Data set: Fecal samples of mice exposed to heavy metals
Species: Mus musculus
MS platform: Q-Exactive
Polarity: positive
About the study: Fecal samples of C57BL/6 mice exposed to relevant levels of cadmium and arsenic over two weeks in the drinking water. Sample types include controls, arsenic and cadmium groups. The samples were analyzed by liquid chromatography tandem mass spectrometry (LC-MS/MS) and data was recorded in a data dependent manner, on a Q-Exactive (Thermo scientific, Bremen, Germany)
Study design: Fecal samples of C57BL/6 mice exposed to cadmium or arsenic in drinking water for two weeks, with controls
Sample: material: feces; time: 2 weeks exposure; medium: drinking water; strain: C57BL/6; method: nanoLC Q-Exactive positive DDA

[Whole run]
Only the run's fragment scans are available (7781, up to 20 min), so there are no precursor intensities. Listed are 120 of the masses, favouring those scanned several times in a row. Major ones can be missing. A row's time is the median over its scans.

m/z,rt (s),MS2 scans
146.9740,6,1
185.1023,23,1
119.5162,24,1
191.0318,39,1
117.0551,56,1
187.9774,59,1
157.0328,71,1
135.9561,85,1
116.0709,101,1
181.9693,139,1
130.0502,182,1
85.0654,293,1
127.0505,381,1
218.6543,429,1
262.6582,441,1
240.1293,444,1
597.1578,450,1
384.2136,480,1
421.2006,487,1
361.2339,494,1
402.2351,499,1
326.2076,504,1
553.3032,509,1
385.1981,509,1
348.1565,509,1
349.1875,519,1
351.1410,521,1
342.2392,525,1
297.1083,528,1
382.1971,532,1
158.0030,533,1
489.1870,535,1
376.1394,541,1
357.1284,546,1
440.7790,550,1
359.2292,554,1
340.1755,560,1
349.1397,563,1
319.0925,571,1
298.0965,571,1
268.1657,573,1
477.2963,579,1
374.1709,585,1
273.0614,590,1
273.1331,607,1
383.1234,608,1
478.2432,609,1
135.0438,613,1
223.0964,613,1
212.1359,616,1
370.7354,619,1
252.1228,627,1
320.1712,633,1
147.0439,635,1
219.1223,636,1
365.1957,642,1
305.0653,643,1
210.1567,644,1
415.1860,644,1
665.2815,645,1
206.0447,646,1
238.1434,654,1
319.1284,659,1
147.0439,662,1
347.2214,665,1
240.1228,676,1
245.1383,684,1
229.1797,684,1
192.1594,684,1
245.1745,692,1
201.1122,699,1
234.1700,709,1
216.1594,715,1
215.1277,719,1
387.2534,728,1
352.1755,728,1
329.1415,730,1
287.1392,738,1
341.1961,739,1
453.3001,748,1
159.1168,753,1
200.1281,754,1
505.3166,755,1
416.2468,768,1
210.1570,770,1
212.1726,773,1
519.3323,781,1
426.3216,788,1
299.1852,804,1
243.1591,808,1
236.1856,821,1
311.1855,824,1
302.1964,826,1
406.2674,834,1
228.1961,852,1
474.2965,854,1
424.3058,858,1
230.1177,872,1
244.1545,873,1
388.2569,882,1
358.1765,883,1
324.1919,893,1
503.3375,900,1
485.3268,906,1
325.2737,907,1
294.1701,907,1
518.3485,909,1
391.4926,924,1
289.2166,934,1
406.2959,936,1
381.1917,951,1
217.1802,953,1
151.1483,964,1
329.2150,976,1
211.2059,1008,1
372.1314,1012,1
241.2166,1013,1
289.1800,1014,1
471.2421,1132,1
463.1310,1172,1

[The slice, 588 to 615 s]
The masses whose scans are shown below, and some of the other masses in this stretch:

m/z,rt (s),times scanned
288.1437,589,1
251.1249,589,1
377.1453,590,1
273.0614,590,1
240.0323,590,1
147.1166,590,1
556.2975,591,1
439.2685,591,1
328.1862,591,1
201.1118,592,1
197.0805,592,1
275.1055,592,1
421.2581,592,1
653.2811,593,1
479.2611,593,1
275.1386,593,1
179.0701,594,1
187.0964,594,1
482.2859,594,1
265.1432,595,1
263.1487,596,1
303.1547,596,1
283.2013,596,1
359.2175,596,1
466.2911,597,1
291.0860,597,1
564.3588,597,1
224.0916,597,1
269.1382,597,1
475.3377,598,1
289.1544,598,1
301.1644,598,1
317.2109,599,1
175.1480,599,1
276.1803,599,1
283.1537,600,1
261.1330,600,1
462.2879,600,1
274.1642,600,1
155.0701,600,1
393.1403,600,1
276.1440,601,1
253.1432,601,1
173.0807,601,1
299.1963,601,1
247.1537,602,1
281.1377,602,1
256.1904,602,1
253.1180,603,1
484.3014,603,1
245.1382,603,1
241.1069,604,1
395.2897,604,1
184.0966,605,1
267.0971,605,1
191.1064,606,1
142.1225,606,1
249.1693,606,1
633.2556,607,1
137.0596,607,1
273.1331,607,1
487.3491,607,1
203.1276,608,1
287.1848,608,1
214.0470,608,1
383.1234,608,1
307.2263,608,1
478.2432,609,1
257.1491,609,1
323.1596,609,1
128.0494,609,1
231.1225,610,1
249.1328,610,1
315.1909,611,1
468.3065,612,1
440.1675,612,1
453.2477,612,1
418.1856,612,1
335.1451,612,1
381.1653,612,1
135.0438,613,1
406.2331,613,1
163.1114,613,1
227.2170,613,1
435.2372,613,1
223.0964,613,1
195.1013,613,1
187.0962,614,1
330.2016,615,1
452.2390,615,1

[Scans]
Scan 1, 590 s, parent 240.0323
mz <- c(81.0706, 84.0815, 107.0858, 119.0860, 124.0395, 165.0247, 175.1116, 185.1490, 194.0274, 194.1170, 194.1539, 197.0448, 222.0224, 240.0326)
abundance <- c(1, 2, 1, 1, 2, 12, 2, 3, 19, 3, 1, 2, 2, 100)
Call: Ion formula probably C10H10NO4S+. A better scan would help confirm this.
Peak assignments: 124.0395 C6H6NO2+ loss of C4H4O2S | 165.0247 C8H7NOS+• | 194.0274 C9H8NO2S+ loss of CH2O2 | 222.0224 C10H8NO3S+ loss of H2O | 240.0326 precursor

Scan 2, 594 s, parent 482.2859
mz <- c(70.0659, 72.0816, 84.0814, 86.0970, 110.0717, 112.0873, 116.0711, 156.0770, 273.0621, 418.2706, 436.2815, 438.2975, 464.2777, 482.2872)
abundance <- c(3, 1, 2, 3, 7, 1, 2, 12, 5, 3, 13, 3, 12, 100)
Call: Likely formula C24H39N3O7 ([M+H]+, ion C24H40N3O7+). Class: Carboxylic acids and derivatives.
Peak assignments: 70.0659 C4H8N+ | 72.0816 C4H10N+ | 84.0814 C5H10N+ | 86.0970 C5H12N+ | 110.0717 C5H8N3+ | 112.0873 C5H10N3+ | 116.0711 C5H10NO2+ | 156.0770 C6H10N3O2+ | 418.2706 C23H36N3O4+ loss of CH2O2 + H2O | 436.2815 C23H38N3O5+ loss of CH2O2 | 438.2975 C23H40N3O5+ loss of CO2 | 464.2777 C24H38N3O6+ loss of H2O | 482.2872 precursor

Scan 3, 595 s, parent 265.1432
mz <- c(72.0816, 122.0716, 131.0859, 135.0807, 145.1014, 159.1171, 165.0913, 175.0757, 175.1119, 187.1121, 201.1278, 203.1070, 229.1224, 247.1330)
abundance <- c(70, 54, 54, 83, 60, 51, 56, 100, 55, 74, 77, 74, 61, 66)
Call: Neutral losses: H2O to 247.1330, 2 H2O to 229.1224, CH2O2 + H2O to 201.1278. Small ions: 159.1171 C12H15+, 145.1014 C11H13+, 131.0859 C10H11+, 122.0716 C6H8N3+, 72.0816 C4H10N+.

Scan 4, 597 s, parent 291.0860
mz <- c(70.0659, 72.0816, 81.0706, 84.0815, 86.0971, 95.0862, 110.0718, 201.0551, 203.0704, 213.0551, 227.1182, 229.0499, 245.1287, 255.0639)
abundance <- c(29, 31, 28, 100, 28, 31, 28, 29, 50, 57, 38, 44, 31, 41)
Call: Small ions: 95.0862 C7H11+, 86.0971 C5H12N+, 84.0815 C5H10N+, 81.0706 C6H9+, 72.0816 C4H10N+, 70.0659 C4H8N+. Possible markers: 86.0971 (leucine or isoleucine immonium), 84.0815 (lysine or pipecolate immonium), 70.0659 (proline immonium).

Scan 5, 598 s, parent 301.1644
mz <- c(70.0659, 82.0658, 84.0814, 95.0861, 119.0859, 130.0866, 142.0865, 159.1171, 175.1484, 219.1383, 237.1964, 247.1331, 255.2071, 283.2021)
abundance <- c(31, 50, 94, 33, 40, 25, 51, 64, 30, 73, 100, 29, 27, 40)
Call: Neutral losses: 3 H2O to 247.1331. Small ions: 119.0859 C9H11+, 95.0861 C7H11+, 84.0814 C5H10N+, 82.0658 C5H8N+, 70.0659 C4H8N+. Possible markers: 84.0814 (lysine or pipecolate immonium), 70.0659 (proline immonium).

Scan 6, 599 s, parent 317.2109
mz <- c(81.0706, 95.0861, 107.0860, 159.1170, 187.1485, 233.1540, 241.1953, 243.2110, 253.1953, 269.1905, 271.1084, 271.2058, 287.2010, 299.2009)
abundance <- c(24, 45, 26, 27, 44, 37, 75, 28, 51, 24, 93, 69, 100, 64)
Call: Neutral losses: H2O to 299.2009, CH2O to 287.2010, CH2O2 to 271.2058, CH2O2 + H2O to 253.1953. Small ions: 159.1170 C12H15+, 107.0860 C8H11+, 95.0861 C7H11+, 81.0706 C6H9+.

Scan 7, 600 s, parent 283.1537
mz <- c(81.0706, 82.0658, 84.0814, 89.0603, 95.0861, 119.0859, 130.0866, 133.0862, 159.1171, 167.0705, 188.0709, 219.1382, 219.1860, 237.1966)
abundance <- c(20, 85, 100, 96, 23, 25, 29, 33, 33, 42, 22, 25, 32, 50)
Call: Neutral losses: CH2O2 + H2O to 219.1382. Small ions: 159.1171 C12H15+, 119.0859 C9H11+, 95.0861 C7H11+, 89.0603 C4H9O2+, 84.0814 C5H10N+, 82.0658 C5H8N+, 81.0706 C6H9+. Possible markers: 89.0603 (polyethylene glycol unit), 84.0814 (lysine or pipecolate immonium).

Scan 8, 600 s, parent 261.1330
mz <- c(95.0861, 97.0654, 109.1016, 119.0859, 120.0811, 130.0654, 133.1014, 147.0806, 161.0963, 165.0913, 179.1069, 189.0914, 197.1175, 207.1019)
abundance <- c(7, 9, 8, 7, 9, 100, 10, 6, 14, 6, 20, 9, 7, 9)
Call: Ion formula probably C12H21O6+. Some main peaks are unassigned, so the spectrum may be mixed.

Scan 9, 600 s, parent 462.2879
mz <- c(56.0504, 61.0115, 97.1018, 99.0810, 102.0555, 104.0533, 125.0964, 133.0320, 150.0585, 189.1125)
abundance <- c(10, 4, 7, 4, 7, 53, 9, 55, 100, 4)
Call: Ion formula probably C23H44NO6S+.
Peak assignments: 56.0504 C3H6N+ | 97.1018 C7H13+ | 102.0555 C4H8NO2+ | 104.0533 C4H10NS+ | 125.0964 C8H13O+ | 133.0320 C5H9O2S+ | 150.0585 C5H12NO2S+ | 189.1125 C9H17O4+

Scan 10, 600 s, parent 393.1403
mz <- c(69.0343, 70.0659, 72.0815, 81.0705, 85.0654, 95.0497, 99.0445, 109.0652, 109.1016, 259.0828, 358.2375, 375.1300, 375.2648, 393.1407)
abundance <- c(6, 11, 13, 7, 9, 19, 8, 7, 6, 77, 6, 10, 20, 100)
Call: Tentatively COc1cc2c(cc1C)nc1c(=O)[nH]c(=O)nc-1n2CC(O)C(O)C(O)CO or a related isomer (C17H20N4O7, [M+H]+). Class: Pteridines and derivatives.
Peak assignments: 69.0343 C4H5O+ | 70.0659 C4H8N+ | 72.0815 C4H10N+ | 81.0705 C6H9+ | 85.0654 C5H9O+ | 95.0497 C6H7O+ | 99.0445 C5H7O2+ | 109.0652 C7H9O+ | 109.1016 C8H13+ | 375.1300 C17H19N4O6+ loss of H2O | 393.1407 precursor

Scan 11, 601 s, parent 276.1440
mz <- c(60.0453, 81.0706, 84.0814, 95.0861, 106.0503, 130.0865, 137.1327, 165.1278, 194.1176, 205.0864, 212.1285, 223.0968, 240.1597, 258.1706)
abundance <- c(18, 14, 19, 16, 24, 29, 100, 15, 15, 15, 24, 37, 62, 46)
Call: Ion formula probably C12H22NO6+.
Candidates for C12H21NO6 [M+H]+, with the chance of each: 2-nitrododecanedioic acid, O=C(O)CCCCCCCCCC(C(=O)O)[N+](=O)[O-] 21% | something else 79%
Peak assignments: 60.0453 C2H6NO+ | 81.0706 C6H9+ loss of C6H13NO6 | 84.0814 C5H10N+ loss of C7H12O6 | 95.0861 C7H11+ loss of C5H11NO6 | 106.0503 C3H8NO3+ loss of C9H14O3 | 130.0865 C6H12NO2+ loss of C6H10O4 | 137.1327 C10H17+ loss of C2H5NO6 | 165.1278 C11H17O+ loss of CH5NO5 | 194.1176 C11H16NO2+ | 205.0864 C12H13O3+ | 212.1285 C11H18NO3+ loss of CH2O2 + H2O | 223.0968 C12H15O4+ loss of 2 H2O + NH3

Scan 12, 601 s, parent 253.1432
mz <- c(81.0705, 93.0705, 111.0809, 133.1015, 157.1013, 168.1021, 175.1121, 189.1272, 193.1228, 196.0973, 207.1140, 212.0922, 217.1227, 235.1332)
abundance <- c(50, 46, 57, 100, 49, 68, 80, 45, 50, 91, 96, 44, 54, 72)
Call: Neutral losses: H2O to 235.1332, 2 H2O to 217.1227, C2H4O2 to 193.1228, CH2O2 + H2O to 189.1272. Small ions: 133.1015 C10H13+, 93.0705 C7H9+, 81.0705 C6H9+.

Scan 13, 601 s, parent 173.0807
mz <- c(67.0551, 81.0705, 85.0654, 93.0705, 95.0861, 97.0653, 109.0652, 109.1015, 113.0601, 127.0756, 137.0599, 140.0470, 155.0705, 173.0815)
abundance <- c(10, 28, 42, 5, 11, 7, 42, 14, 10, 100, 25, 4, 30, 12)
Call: Composition C8H13O4+; not identified further. May be an in-source fragment.
Peak assignments: 67.0551 C5H7+ loss of C3H6O4 | 81.0705 C6H9+ loss of C2H4O4 | 85.0654 C5H9O+ loss of C3H4O3 | 93.0705 C7H9+ loss of CH4O4 | 95.0861 C7H11+ loss of CH2O4 | 97.0653 C6H9O+ loss of C2H4O3 | 109.0652 C7H9O+ loss of CH2O2 + H2O | 113.0601 C6H9O2+ loss of C2H4O2 | 127.0756 C7H11O2+ loss of CH2O2 | 137.0599 C8H9O2+ loss of 2 H2O | 155.0705 C8H11O3+ loss of H2O | 173.0815 precursor

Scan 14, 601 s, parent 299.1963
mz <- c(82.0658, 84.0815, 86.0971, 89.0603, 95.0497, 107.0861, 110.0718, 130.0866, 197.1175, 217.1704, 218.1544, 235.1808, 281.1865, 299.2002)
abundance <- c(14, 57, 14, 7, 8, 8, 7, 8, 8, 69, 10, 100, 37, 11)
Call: Formula C15H26N2O4 ([M+H]+), rings plus double bonds: 4. No structure assigned.
Peak assignments: 82.0658 C5H8N+ | 84.0815 C5H10N+ | 86.0971 C5H12N+ | 95.0497 C6H7O+ | 107.0861 C8H11+ loss of C7H16N2O4 | 130.0866 C6H12NO2+ loss of C9H15NO2 | 197.1175 C11H17O3+ loss of C4H10N2O | 217.1704 C14H21N2+ | 218.1544 C14H20NO+ | 235.1808 C14H23N2O+ loss of CH2O2 + H2O | 281.1865 C15H25N2O3+ loss of H2O | 299.2002 precursor

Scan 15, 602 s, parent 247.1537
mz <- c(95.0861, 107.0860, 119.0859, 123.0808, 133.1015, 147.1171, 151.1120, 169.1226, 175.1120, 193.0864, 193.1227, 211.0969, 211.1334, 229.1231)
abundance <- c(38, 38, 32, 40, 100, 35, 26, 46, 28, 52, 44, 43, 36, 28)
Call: Likely formula C12H22O5 ([M+H]+, ion C12H23O5+).
Peak assignments: 95.0861 C7H11+ loss of C5H12O5 | 107.0860 C8H11+ | 119.0859 C9H11+ | 123.0808 C8H11O+ | 133.1015 C10H13+ | 147.1171 C11H15+ | 151.1120 C10H15O+ | 169.1226 C10H17O2+ loss of C2H6O3 | 175.1120 C12H15O+ | 193.1227 C12H17O2+ loss of 3 H2O | 211.1334 C12H19O3+ loss of 2 H2O

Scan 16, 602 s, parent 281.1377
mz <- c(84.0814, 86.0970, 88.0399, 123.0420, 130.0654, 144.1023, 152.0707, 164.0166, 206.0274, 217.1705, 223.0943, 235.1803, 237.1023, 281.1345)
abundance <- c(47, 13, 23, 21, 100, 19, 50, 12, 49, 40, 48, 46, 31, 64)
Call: Small ions: 130.0654 C9H8N+, 88.0399 C3H6NO2+, 86.0970 C5H12N+, 84.0814 C5H10N+. Possible markers: 130.0654 (indole methylene), 84.0814 (lysine or pipecolate immonium).

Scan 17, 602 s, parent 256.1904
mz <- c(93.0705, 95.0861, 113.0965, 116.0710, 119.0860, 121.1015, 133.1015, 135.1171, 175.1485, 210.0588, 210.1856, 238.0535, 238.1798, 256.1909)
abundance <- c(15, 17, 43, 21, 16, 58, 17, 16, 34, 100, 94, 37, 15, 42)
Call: Likely formula C14H25NO3 ([M+H]+, ion C14H26NO3+).
Peak assignments: 93.0705 C7H9+ loss of C7H17NO3 | 95.0861 C7H11+ loss of C7H15NO3 | 113.0965 C7H13O+ loss of C7H13NO2 | 116.0710 C5H10NO2+ loss of C9H16O | 119.0860 C9H11+ | 121.1015 C9H13+ loss of C5H13NO3 | 133.1015 C10H13+ | 135.1171 C10H15+ loss of C4H11NO3 | 175.1485 C13H19+ | 210.1856 C13H24NO+ loss of CH2O2 | 256.1909 precursor

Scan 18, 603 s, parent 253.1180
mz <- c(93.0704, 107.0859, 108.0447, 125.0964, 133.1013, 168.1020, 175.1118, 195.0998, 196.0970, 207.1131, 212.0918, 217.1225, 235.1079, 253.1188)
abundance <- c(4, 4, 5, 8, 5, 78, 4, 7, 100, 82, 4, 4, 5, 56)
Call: Likely formula C12H16N2O4 ([M+H]+, ion C12H17N2O4+). Class: Carboxylic acids and derivatives.
Candidates for C12H16N2O4 [M+H]+, with the chance of each: CCCCc1cnc(C(=O)NCC(=O)O)c(O)c1 (in silico) 11% | CC(O)CCc1ccc(C(=O)NCC(=O)O)nc1 (in silico) 3% | something else 86%
Peak assignments: 108.0447 C6H6NO+ loss of C6H11NO3 | 125.0964 C8H13O+ loss of C4H4N2O3 | 133.1013 C10H13+ loss of C2H4N2O4 | 168.1020 C9H14NO2+ loss of C3H3NO2 | 196.0970 C10H14NO3+ loss of C2H3NO | 207.1131 C11H15N2O2+ loss of CH2O2 | 212.0918 C10H14NO4+ loss of C2H3N | 235.1079 C12H15N2O3+ loss of H2O | 253.1188 precursor

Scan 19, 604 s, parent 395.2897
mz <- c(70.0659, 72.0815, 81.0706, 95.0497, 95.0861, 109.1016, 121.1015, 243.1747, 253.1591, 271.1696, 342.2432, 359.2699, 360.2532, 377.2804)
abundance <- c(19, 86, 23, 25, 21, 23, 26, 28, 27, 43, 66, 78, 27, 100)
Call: Likely formula C22H38N2O4 ([M+H]+, ion C22H39N2O4+).
Peak assignments: 70.0659 C4H8N+ | 72.0815 C4H10N+ | 81.0706 C6H9+ | 95.0497 C6H7O+ | 95.0861 C7H11+ | 109.1016 C8H13+ | 121.1015 C9H13+ | 342.2432 C22H32NO2+ loss of 2 H2O + NH3 | 359.2699 C22H35N2O2+ loss of 2 H2O | 360.2532 C22H34NO3+ loss of H2O + NH3 | 377.2804 C22H37N2O3+ loss of H2O

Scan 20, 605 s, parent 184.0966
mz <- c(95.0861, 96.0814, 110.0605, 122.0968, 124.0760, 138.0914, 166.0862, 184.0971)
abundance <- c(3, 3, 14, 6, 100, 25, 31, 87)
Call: Composition C9H14NO3+; not identified further.
Peak assignments: 110.0605 C6H8NO+ loss of C3H6O2 | 122.0968 C8H12N+ loss of CH2O3 | 124.0760 C7H10NO+ loss of C2H4O2 | 138.0914 C8H12NO+ loss of CH2O2 | 166.0862 C9H12NO2+ loss of H2O | 184.0971 precursor

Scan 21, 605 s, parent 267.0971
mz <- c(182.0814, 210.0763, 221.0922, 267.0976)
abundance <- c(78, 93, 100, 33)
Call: Likely formula C12H14N2O5 ([M+H]+, ion C12H15N2O5+). Class: Carboxylic acids and derivatives.
Candidates for C12H14N2O5 [M+H]+, with the chance of each: O=C(O)CCCc1ccc(C(=O)NCC(=O)O)nc1 (in silico) 19% | something else 81%
Peak assignments: 182.0814 C9H12NO3+ loss of C3H3NO2 | 210.0763 C10H12NO4+ loss of C2H3NO | 221.0922 C11H13N2O3+ loss of CH2O2 | 267.0976 precursor

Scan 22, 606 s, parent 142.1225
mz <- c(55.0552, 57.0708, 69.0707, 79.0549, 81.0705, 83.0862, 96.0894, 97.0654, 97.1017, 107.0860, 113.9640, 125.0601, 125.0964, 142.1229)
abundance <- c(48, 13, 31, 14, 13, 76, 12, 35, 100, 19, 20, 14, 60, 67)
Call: Ion formula probably C8H16NO+.
Peak assignments: 55.0552 C4H7+ loss of C4H9NO | 57.0708 C4H9+ loss of C4H7NO | 69.0707 C5H9+ loss of C3H7NO | 79.0549 C6H7+ | 81.0705 C6H9+ loss of C2H7NO | 83.0862 C6H11+ loss of C2H5NO | 97.0654 C6H9O+ loss of C2H7N | 97.1017 C7H13+ loss of CH3NO | 107.0860 C8H11+ loss of H2O + NH3 | 125.0964 C8H13O+ loss of NH3 | 142.1229 precursor

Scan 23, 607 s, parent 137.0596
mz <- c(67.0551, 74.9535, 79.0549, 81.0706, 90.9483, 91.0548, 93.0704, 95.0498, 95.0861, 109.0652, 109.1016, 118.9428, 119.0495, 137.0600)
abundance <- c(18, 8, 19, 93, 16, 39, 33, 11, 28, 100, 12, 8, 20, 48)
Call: Composition C8H9O2+; not identified further.
Peak assignments: 67.0551 C5H7+ loss of C3H2O2 | 79.0549 C6H7+ loss of C2H2O2 | 81.0706 C6H9+ loss of C2O2 | 91.0548 C7H7+ loss of CH2O2 | 93.0704 C7H9+ loss of CO2 | 95.0498 C6H7O+ loss of C2H2O | 109.0652 C7H9O+ loss of CO | 119.0495 C8H7O+ loss of H2O | 137.0600 precursor

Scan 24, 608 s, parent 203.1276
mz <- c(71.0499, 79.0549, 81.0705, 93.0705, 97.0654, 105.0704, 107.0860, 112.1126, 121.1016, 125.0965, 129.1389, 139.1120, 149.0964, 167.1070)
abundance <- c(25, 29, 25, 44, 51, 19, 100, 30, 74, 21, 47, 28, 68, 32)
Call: Likely formula C10H18O4 ([M+H]+, ion C10H19O4+).
Peak assignments: 71.0499 C4H7O+ loss of C6H12O3 | 79.0549 C6H7+ | 81.0705 C6H9+ loss of C4H10O4 | 93.0705 C7H9+ | 97.0654 C6H9O+ loss of C4H10O3 | 105.0704 C8H9+ | 107.0860 C8H11+ | 121.1016 C9H13+ | 125.0965 C8H13O+ loss of C2H6O3 | 139.1120 C9H15O+ loss of CH2O2 + H2O | 149.0964 C10H13O+ loss of 3 H2O | 167.1070 C10H15O2+ loss of 2 H2O

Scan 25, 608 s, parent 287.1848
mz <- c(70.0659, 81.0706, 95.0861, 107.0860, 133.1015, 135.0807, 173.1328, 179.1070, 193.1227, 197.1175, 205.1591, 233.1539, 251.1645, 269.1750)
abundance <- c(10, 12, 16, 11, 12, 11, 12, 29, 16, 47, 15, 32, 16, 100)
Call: Formula only (level 4): C15H26O5, [M+H]+.
Peak assignments: 81.0706 C6H9+ | 95.0861 C7H11+ loss of C8H16O5 | 107.0860 C8H11+ loss of C7H16O5 | 133.1015 C10H13+ | 135.0807 C9H11O+ | 173.1328 C13H17+ | 193.1227 C12H17O2+ | 197.1175 C11H17O3+ loss of C4H10O2 | 205.1591 C14H21O+ | 233.1539 C15H21O2+ loss of 3 H2O | 251.1645 C15H23O3+ loss of 2 H2O | 269.1750 C15H25O4+ loss of H2O

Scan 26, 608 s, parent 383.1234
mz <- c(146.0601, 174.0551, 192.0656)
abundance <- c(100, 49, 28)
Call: Composition C20H19N2O6+; not identified further. Class: Indoles and derivatives.
Peak assignments: 146.0601 C9H8NO+ | 174.0551 C10H8NO2+ | 192.0656 C10H10NO3+ loss of C10H9NO3

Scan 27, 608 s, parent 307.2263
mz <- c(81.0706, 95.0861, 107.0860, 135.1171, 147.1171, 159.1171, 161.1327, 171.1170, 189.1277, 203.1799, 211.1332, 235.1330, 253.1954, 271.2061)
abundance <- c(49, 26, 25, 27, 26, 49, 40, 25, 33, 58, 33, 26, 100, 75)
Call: Likely formula C19H30O3 ([M+H]+, ion C19H31O3+).
Peak assignments: 81.0706 C6H9+ | 95.0861 C7H11+ | 107.0860 C8H11+ | 135.1171 C10H15+ loss of C9H16O3 | 147.1171 C11H15+ loss of C8H16O3 | 159.1171 C12H15+ loss of C7H16O3 | 161.1327 C12H17+ loss of C7H14O3 | 189.1277 C13H17O+ loss of C6H14O2 | 203.1799 C15H23+ loss of C4H8O3 | 211.1332 C12H19O3+ loss of C7H12 | 235.1330 C14H19O3+ loss of C5H12 | 253.1954 C19H25+ loss of 3 H2O | 271.2061 C19H27O+ loss of 2 H2O

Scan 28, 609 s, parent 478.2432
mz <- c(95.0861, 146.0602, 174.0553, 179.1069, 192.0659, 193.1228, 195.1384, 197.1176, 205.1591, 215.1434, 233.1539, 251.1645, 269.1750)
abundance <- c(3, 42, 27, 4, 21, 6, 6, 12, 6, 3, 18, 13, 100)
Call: Ranked ion formulas (unconfirmed): C25H36NO8+ 0.77. If C25H36NO8+: fragments: 269.1750 C15H25O4+, 251.1645 C15H23O3+, 233.1539 C15H21O2+, 205.1591 C14H21O+, 197.1176 C11H17O3+, 195.1384 C12H19O2+, 193.1228 C12H17O2+, 192.0659 C10H10NO3+, 179.1069 C11H15O2+, 174.0553 C10H8NO2+.

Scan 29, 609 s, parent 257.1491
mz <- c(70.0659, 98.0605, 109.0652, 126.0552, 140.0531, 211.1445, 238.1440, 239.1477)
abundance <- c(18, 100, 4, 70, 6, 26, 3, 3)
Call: Likely formula C12H20N2O4 ([M+H]+, ion C12H21N2O4+). Class: Carboxylic acids and derivatives.
Candidates for C12H20N2O4 [M+H]+, with the chance of each: CCC(C)C(NC(=O)CN1CCCC1=O)C(=O)O 16% | CCC(C)C(NC(=O)C1CCCN1C=O)C(=O)O (in silico) 12% | something else 72%
Peak assignments: 70.0659 C4H8N+ loss of C8H13NO4 | 98.0605 C5H8NO+ loss of C7H13NO3 | 126.0552 C6H8NO2+ loss of C6H13NO2 | 211.1445 C11H19N2O2+ loss of CH2O2

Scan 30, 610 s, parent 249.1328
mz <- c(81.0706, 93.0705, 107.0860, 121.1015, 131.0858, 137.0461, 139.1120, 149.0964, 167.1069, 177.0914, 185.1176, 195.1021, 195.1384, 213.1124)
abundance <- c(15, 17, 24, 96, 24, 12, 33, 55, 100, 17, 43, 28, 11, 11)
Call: Likely formula C11H20O6 ([M+H]+, ion C11H21O6+).
Candidates for C11H20O6 [M+H]+, with the chance of each: 2,3-dihydroxyundecanedioic acid, O=C(O)CCCCCCCC(O)C(O)C(=O)O 42% | something else 58%
Peak assignments: 81.0706 C6H9+ loss of C5H12O6 | 93.0705 C7H9+ | 107.0860 C8H11+ | 121.1015 C9H13+ | 131.0858 C10H11+ | 139.1120 C9H15O+ loss of C2H6O5 | 149.0964 C10H13O+ | 167.1069 C10H15O2+ | 177.0914 C11H13O2+ | 185.1176 C10H17O3+ loss of CH2O2 + H2O | 195.1021 C11H15O3+ loss of 3 H2O | 213.1124 C11H17O4+ loss of 2 H2O

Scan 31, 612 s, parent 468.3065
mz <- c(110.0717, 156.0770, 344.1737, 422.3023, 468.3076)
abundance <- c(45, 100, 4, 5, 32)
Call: Likely formula C24H41N3O6 ([M+H]+, ion C24H42N3O6+). Class: Carboxylic acids and derivatives.
Peak assignments: 110.0717 C5H8N3+ | 156.0770 C6H10N3O2+ | 422.3023 C23H40N3O4+ loss of CH2O2 | 468.3076 precursor

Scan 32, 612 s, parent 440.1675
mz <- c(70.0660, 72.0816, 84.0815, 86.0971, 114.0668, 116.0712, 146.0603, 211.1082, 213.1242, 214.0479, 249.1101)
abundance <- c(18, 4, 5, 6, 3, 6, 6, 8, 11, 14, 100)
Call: Small ions: 116.0712 C5H10NO2+, 86.0971 C5H12N+, 70.0660 C4H8N+. Possible markers: 70.0660 (proline immonium). Ranked ion formulas (unconfirmed): C19H26N3O9+ 0.15; C20H30N3O4S2+ 0.10.

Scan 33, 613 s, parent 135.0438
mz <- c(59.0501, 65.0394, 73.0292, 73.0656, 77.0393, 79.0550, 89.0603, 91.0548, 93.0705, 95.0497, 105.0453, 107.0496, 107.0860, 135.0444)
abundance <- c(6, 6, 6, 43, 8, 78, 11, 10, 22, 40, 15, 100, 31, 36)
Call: Composition C8H7O2+; not identified further.
Peak assignments: 65.0394 C5H5+ loss of C3H2O2 | 77.0393 C6H5+ loss of C2H2O2 | 79.0550 C6H7+ loss of C2O2 | 91.0548 C7H7+ loss of CO2 | 107.0496 C7H7O+ loss of CO | 135.0444 precursor

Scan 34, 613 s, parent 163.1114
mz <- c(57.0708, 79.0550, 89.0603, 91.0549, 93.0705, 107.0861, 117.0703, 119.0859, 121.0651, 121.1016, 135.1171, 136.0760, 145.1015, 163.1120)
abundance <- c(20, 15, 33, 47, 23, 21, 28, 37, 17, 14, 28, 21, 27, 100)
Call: Composition C11H15O+; not identified further. May be an in-source fragment.
Peak assignments: 57.0708 C4H9+ loss of C7H6O | 79.0550 C6H7+ loss of C5H8O | 91.0549 C7H7+ loss of C4H8O | 93.0705 C7H9+ loss of C4H6O | 107.0861 C8H11+ loss of C3H4O | 117.0703 C9H9+ loss of C2H6O | 119.0859 C9H11+ loss of C2H4O | 121.0651 C8H9O+ loss of C3H6 | 121.1016 C9H13+ loss of C2H2O | 135.1171 C10H15+ loss of CO | 145.1015 C11H13+ loss of H2O | 163.1120 precursor

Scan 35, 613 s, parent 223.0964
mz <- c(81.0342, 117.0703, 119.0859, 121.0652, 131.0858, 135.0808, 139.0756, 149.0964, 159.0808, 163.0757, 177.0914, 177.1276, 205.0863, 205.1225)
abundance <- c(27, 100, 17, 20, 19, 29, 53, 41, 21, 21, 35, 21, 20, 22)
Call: Composition C12H15O4+; not identified further.
Peak assignments: 81.0342 C5H5O+ loss of C7H10O3 | 117.0703 C9H9+ loss of C3H6O4 | 119.0859 C9H11+ loss of C3H4O4 | 121.0652 C8H9O+ loss of C4H6O3 | 131.0858 C10H11+ loss of C2H4O4 | 135.0808 C9H11O+ loss of C3H4O3 | 139.0756 C8H11O2+ loss of C4H4O2 | 149.0964 C10H13O+ loss of C2H2O3 | 159.0808 C11H11O+ loss of CH2O2 + H2O | 163.0757 C10H11O2+ loss of C2H4O2 | 177.0914 C11H13O2+ loss of CH2O2 | 205.0863 C12H13O3+ loss of H2O

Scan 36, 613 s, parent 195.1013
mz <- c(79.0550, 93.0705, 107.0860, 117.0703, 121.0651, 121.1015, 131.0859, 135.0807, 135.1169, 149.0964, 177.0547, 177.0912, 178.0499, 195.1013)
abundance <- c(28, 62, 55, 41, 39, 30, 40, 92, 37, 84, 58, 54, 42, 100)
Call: Composition C11H15O3+; not identified further.
Peak assignments: 79.0550 C6H7+ loss of C5H8O3 | 93.0705 C7H9+ loss of C4H6O3 | 107.0860 C8H11+ loss of C3H4O3 | 117.0703 C9H9+ loss of C2H6O3 | 121.0651 C8H9O+ loss of C3H6O2 | 121.1015 C9H13+ loss of C2H2O3 | 131.0859 C10H11+ loss of CH2O2 + H2O | 135.0807 C9H11O+ loss of C2H4O2 | 149.0964 C10H13O+ loss of CH2O2 | 177.0912 C11H13O2+ loss of H2O | 195.1013 precursor

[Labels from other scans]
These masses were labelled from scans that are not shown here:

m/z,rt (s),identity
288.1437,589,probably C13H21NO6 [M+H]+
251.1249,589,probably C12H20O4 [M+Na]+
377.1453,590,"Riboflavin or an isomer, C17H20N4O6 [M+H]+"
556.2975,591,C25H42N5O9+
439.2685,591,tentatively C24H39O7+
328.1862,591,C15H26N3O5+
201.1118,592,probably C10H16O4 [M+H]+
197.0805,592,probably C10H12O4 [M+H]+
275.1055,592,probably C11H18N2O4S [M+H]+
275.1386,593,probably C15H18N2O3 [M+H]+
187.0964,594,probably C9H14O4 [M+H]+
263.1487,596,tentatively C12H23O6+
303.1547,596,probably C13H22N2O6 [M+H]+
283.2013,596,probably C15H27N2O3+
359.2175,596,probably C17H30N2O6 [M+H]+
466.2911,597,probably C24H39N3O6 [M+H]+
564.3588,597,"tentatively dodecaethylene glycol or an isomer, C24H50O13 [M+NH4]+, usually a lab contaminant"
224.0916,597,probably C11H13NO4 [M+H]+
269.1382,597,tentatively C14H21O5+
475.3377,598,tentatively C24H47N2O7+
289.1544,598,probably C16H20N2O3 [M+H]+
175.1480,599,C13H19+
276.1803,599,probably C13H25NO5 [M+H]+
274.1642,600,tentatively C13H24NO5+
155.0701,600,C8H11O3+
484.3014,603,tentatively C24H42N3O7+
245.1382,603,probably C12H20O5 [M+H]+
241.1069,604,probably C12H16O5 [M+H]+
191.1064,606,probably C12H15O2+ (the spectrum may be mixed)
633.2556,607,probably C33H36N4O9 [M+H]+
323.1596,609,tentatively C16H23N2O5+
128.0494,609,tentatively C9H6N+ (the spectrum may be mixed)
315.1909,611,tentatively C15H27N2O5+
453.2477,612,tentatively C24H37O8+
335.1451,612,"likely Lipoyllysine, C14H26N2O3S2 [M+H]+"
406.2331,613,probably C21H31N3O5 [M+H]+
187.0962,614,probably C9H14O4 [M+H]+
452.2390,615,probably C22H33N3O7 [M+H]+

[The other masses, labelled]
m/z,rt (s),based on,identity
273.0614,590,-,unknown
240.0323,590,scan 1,tentatively C10H10NO4S+
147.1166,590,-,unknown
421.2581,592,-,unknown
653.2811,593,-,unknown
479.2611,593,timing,probably [2M+Na]+ of the molecule that gives 251.1249 (C12H20O4)
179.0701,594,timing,probably [M+H-H2O]+ of the molecule that gives 197.0805 (C10H12O4)
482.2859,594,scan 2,probably C24H39N3O7 [M+H]+
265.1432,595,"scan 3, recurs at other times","unknown (perhaps background, or a peak's tail)"
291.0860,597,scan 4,unknown
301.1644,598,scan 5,unknown
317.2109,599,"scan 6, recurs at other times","unknown (perhaps background, or a peak's tail)"
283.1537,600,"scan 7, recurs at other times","unknown (perhaps background, or a peak's tail)"
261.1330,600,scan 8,tentatively C12H21O6+ (the spectrum may be mixed)
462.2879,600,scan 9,tentatively C23H44NO6S+
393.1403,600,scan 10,"tentatively COc1cc2c(cc1C)nc1c(=O)[nH]c(=O)nc-1n2CC(O)C(O)C(O)CO or an isomer, C17H20N4O7 [M+H]+"
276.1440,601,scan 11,tentatively C12H22NO6+
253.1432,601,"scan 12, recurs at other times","unknown (perhaps background, or a peak's tail)"
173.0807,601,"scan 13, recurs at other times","C8H13O4+ (perhaps background, or a peak's tail)"
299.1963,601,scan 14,probably C15H26N2O4 [M+H]+
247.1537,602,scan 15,probably C12H22O5 [M+H]+
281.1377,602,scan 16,unknown
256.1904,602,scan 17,probably C14H25NO3 [M+H]+
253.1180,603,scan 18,probably C12H16N2O4 [M+H]+
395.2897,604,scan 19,probably C22H38N2O4 [M+H]+
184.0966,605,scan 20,C9H14NO3+
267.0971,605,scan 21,probably C12H14N2O5 [M+H]+
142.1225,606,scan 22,tentatively C8H16NO+
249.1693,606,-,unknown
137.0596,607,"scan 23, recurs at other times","C8H9O2+ (perhaps background, or a peak's tail)"
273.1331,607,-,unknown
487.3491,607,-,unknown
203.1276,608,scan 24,probably C10H18O4 [M+H]+
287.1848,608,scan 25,probably C15H26O5 [M+H]+
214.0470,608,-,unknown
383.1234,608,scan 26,C20H19N2O6+
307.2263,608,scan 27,probably C19H30O3 [M+H]+
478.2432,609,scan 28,unknown
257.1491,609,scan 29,probably C12H20N2O4 [M+H]+
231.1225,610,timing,probably [M+H-H2O]+ of the molecule that gives 249.1328 (C11H20O6)
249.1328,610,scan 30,probably C11H20O6 [M+H]+
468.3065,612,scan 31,probably C24H41N3O6 [M+H]+
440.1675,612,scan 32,unknown
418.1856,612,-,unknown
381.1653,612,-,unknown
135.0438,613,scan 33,C8H7O2+
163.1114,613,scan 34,C11H15O+
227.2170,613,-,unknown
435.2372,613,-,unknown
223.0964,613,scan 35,C12H15O4+
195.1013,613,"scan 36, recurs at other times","C11H15O3+ (perhaps background, or a peak's tail)"
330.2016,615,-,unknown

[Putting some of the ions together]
- At 589 s, 2 masses probably come from one molecule, C12H20O4: 251.1249 [M+Na]+ and 479.2611 [2M+Na]+.
- At 592 s, 2 masses probably come from one molecule, C10H12O4: 197.0805 [M+H]+ and 179.0701 [M+H-H2O]+.
- At 610 s, 2 masses probably come from one molecule, C11H20O6: 249.1328 [M+H]+ and 231.1225 [M+H-H2O]+.